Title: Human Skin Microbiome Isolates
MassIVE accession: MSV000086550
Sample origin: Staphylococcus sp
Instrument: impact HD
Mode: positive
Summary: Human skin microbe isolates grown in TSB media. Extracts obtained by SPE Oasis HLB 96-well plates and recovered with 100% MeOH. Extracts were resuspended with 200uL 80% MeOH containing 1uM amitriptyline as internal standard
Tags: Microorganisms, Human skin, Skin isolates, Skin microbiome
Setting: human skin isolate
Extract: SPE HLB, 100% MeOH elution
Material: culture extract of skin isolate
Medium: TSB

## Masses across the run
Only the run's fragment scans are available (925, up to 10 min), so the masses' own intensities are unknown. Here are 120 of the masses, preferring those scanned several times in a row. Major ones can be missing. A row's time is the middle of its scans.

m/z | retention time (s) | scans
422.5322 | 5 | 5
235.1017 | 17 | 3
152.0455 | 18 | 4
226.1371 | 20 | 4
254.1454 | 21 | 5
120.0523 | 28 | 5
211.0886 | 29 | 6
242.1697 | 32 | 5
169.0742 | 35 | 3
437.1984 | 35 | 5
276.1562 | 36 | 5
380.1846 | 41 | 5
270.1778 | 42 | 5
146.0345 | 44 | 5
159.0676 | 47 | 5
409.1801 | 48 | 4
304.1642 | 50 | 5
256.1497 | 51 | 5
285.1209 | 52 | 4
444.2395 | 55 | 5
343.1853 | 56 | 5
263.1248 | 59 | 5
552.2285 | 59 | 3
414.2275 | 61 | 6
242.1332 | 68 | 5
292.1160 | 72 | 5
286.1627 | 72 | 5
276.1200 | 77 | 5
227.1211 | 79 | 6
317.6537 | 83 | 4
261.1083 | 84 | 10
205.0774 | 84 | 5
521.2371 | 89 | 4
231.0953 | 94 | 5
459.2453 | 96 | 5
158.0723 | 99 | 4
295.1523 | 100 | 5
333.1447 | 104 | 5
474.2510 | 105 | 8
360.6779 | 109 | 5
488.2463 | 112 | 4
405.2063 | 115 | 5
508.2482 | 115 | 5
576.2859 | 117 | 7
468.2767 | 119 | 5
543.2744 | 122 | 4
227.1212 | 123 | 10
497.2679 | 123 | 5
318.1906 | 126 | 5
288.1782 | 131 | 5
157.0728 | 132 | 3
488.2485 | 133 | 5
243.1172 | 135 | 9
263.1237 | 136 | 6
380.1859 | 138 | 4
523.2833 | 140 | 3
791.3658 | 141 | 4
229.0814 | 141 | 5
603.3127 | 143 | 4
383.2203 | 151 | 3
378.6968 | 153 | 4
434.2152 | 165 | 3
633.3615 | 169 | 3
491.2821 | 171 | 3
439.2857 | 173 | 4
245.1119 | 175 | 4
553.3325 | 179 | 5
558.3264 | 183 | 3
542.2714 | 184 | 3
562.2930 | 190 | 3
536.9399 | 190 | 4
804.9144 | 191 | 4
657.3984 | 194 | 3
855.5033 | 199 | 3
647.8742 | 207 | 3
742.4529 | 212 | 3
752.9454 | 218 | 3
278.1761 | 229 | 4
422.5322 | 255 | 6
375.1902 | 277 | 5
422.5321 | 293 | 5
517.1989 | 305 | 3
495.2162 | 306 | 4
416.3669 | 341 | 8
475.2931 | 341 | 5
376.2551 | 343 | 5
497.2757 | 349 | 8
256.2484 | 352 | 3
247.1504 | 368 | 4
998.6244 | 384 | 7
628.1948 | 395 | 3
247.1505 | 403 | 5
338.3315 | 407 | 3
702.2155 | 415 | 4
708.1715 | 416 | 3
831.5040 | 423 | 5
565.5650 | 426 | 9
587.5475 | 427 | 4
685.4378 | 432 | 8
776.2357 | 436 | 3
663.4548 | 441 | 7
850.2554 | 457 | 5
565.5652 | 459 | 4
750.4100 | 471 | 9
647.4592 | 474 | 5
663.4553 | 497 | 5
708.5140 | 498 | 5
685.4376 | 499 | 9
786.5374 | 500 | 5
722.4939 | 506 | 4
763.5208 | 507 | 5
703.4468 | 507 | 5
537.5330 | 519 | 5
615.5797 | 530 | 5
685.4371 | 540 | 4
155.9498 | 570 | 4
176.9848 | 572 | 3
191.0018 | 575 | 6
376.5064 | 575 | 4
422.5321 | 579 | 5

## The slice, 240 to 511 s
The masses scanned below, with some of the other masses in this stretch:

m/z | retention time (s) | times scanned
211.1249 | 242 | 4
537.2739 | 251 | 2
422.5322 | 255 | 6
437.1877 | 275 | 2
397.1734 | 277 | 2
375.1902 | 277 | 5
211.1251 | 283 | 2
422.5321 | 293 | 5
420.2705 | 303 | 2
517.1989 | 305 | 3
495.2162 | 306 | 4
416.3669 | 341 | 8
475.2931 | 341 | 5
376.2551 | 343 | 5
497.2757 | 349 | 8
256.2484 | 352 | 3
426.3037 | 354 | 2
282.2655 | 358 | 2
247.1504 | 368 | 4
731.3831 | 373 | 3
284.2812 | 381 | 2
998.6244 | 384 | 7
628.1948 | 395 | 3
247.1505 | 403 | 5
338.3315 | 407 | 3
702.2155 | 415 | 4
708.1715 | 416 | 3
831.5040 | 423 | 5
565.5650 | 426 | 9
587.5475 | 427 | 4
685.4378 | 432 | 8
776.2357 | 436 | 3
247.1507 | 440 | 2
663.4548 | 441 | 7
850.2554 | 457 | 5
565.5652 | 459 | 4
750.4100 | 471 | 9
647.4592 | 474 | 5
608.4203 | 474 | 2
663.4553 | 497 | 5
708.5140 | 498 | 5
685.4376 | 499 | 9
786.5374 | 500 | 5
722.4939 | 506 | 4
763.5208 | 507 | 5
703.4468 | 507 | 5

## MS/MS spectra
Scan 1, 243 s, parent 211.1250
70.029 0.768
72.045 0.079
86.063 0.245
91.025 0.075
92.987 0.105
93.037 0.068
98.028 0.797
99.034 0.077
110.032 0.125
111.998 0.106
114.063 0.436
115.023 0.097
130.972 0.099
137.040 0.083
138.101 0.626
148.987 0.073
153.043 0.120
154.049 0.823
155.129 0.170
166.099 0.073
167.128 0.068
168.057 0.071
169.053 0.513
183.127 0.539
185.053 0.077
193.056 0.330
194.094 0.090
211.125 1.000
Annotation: No confident formula. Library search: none.

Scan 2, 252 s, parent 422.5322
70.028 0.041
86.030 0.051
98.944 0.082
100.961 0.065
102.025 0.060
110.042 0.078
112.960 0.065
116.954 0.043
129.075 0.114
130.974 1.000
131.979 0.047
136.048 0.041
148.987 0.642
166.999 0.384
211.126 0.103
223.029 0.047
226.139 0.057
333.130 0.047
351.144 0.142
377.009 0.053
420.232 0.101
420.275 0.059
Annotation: Likely inorganic or metal-containing ion. (p = 0.80)

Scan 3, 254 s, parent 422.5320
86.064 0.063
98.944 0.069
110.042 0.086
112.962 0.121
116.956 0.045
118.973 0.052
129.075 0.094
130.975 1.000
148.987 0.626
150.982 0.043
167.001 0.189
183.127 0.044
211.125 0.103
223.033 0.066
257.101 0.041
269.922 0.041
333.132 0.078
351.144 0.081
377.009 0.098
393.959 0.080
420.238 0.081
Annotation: Likely inorganic or metal-containing ion. (p = 0.80)

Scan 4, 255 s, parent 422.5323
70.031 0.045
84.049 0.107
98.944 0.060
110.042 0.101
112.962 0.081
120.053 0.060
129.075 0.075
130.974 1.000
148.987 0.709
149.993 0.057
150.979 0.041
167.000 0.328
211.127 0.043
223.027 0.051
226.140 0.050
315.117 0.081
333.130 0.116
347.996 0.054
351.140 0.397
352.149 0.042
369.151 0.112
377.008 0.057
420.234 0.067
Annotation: Likely inorganic or metal-containing ion. A better scan would help confirm this. (p = 0.78)

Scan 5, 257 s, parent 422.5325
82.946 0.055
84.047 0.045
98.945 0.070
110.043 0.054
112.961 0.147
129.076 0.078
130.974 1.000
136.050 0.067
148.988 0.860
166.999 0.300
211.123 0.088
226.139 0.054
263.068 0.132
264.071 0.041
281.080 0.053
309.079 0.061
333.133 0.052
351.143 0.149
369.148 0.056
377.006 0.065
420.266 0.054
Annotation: Likely inorganic or metal-containing ion. (p = 0.80)

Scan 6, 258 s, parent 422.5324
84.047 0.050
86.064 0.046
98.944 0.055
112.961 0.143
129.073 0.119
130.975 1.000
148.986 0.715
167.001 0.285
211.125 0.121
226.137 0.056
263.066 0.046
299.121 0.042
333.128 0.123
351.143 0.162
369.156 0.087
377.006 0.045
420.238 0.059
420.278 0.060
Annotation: Likely inorganic or metal-containing ion. (p = 0.80)

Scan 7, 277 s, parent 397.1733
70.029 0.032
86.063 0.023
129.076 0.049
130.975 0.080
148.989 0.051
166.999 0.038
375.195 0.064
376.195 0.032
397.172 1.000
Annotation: Best ion formula, uncertain: C20H26N2NaO5+. A better scan would help confirm this.

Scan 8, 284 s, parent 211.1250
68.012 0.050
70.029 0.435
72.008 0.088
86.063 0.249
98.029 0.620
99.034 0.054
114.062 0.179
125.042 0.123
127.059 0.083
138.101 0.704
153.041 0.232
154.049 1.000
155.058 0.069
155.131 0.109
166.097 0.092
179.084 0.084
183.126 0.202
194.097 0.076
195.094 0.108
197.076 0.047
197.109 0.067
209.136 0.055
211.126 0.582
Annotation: No confident formula. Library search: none.

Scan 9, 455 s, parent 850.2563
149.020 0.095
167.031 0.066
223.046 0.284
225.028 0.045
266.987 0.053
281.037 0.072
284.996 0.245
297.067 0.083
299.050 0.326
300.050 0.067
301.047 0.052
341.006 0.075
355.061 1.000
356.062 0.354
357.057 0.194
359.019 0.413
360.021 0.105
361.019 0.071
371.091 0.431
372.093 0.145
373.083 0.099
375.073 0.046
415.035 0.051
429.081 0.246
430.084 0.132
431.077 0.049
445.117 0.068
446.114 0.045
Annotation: Best ion formula, uncertain: C42H44NO18+. Another ion of the same compound would help confirm this. (p = 0.81).
Peak assignments: 223.046: C7H11O8+; 284.996: C6H7NO12+•; 361.019: C16H9O10+; 371.091: C23H15O5+; 415.035: C12H15O16+; 429.081: C21H17O10+; 431.077: C24H15O8+; 445.117: C15H25O15+; 446.114: C14H24NO15+

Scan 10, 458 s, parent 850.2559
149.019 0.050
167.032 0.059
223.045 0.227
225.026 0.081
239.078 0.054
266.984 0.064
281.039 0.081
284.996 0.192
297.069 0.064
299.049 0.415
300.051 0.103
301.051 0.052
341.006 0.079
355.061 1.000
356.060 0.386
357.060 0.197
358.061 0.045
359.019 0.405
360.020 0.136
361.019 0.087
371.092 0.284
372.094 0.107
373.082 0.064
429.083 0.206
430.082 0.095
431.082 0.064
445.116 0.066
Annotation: Best ion formula, uncertain: C42H44NO18+. Another ion of the same compound would help confirm this. (p = 0.78).
Peak assignments: 223.045: C7H11O8+; 284.996: C6H7NO12+•; 356.060: C11H16O13+•; 357.060: C18H13O8+; 361.019: C16H9O10+; 371.092: C23H15O5+; 429.083: C21H17O10+; 430.082: C13H20NO15+; 431.082: C17H19O13+

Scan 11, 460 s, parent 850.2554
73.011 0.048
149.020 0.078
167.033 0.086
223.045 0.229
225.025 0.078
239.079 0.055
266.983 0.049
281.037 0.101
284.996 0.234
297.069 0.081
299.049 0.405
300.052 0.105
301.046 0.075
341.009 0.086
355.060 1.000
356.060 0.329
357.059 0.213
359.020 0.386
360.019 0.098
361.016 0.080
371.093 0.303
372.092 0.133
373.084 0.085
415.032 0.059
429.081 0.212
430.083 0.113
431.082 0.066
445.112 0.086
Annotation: Best ion formula, uncertain: C42H44NO18+. Another ion of the same compound would help confirm this. (p = 0.78).
Peak assignments: 167.033: C8H7O4+; 223.045: C7H11O8+; 281.037: C8H11NO10+•; 284.996: C6H7NO12+•; 356.060: C14H14NO10+; 360.019: C12H10NO12+; 371.093: C23H15O5+; 372.092: C15H18NO10+; 429.081: C21H17O10+; 430.083: C13H20NO15+; 431.082: C17H19O13+; 445.112: C22H21O10+

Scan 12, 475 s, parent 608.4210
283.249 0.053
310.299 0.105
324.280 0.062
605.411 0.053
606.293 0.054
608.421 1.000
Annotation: Best ion formula, uncertain: C31H64NO6P2+. A better scan would help confirm this.

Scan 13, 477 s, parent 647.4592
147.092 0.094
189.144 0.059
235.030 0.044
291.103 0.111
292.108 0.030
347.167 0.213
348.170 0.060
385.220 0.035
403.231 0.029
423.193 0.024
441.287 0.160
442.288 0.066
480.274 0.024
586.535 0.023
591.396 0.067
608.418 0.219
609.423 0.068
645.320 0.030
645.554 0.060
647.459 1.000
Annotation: Precursor loses C4H8 to 591.396. Fragments with one fitting formula: 147.092 C9H11N2+. No confident formula. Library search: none.

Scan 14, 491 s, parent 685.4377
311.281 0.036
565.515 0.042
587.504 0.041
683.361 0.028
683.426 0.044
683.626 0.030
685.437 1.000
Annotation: The ion is C42H63NaO4P+. Another ion of the same compound would help confirm this.

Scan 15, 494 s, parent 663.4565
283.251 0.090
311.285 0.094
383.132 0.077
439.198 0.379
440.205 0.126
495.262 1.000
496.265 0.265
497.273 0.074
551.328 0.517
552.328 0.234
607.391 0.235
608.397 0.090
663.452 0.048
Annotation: The ion is C42H64O4P+. A better scan would help confirm this.

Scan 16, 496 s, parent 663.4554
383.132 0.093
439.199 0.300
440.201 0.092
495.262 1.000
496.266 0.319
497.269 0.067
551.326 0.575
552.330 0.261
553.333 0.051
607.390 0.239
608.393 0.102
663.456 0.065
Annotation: The ion is C42H64O4P+. A better scan would help confirm this.

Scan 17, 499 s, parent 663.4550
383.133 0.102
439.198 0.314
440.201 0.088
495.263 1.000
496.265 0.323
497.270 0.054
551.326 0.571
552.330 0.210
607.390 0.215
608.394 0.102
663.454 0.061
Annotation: The ion is C42H64O4P+. A better scan would help confirm this.

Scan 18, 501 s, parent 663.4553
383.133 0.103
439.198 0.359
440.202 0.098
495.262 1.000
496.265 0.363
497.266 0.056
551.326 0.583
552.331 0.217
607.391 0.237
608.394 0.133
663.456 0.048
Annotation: The ion is C42H64O4P+. A better scan would help confirm this.

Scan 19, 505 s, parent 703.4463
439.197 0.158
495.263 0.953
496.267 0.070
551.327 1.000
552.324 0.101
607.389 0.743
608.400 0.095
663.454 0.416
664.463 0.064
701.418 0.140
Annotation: Best ion formula, uncertain: C42H65NaO5P+. (p = 0.87).
Peak assignments: 495.263: C28H41NaO4P+; 663.454: C42H64O4P+ (loss of HNaO)

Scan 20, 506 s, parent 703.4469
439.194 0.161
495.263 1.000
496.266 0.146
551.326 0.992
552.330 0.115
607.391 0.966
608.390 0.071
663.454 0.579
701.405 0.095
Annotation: Best ion formula, uncertain: C42H65NaO5P+. (p = 0.87).
Peak assignments: 495.263: C28H41NaO4P+; 551.326: C32H49NaO4P+; 607.391: C38H56O4P+ (loss of C4H9NaO); 663.454: C42H64O4P+ (loss of HNaO)

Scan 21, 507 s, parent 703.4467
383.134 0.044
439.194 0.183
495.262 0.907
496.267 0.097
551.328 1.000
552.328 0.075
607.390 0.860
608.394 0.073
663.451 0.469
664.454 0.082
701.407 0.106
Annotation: Best ion formula, uncertain: C42H65NaO5P+. (p = 0.87).
Peak assignments: 495.262: C28H41NaO4P+

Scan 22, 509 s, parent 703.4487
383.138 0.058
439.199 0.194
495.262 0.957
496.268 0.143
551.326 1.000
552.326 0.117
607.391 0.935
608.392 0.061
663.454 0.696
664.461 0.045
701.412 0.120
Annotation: Best ion formula, uncertain: C42H65NaO5P+. (p = 0.87).
Peak assignments: 383.138: C20H25NaO4P+; 495.262: C28H41NaO4P+; 551.326: C32H49NaO4P+; 607.391: C38H56O4P+ (loss of C4H9NaO)

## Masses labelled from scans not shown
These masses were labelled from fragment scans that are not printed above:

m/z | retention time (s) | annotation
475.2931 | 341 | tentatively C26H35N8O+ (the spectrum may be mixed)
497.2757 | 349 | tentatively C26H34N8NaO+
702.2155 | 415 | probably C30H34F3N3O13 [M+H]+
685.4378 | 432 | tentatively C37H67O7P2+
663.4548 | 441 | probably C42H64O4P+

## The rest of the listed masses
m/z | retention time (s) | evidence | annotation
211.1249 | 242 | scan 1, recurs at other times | unknown (perhaps background, or a peak's tail)
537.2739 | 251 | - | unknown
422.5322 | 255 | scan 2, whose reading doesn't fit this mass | unknown
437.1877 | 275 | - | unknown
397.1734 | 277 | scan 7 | tentatively C20H26N2NaO5+
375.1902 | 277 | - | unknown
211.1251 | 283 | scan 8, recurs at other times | unknown (perhaps background, or a peak's tail)
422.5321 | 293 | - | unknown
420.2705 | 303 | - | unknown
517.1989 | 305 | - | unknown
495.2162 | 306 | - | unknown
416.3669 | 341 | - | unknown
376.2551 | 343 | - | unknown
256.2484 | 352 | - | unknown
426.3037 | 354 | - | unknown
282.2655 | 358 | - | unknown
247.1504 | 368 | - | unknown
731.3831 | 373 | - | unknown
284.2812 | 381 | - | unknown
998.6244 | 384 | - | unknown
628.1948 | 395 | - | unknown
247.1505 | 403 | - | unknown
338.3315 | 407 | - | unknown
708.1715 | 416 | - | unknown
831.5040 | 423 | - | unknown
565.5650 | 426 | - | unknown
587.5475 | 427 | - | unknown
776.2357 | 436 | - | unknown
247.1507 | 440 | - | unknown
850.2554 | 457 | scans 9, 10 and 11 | tentatively C42H44NO18+
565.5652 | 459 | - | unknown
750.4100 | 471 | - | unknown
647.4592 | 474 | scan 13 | unknown
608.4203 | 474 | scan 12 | tentatively C31H64NO6P2+
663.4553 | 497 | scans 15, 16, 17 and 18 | probably C42H64O4P+
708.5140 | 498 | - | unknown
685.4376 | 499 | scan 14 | probably C42H63NaO4P+
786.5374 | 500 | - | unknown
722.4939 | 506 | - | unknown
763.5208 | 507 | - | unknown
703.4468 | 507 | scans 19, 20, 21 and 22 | tentatively C42H65NaO5P+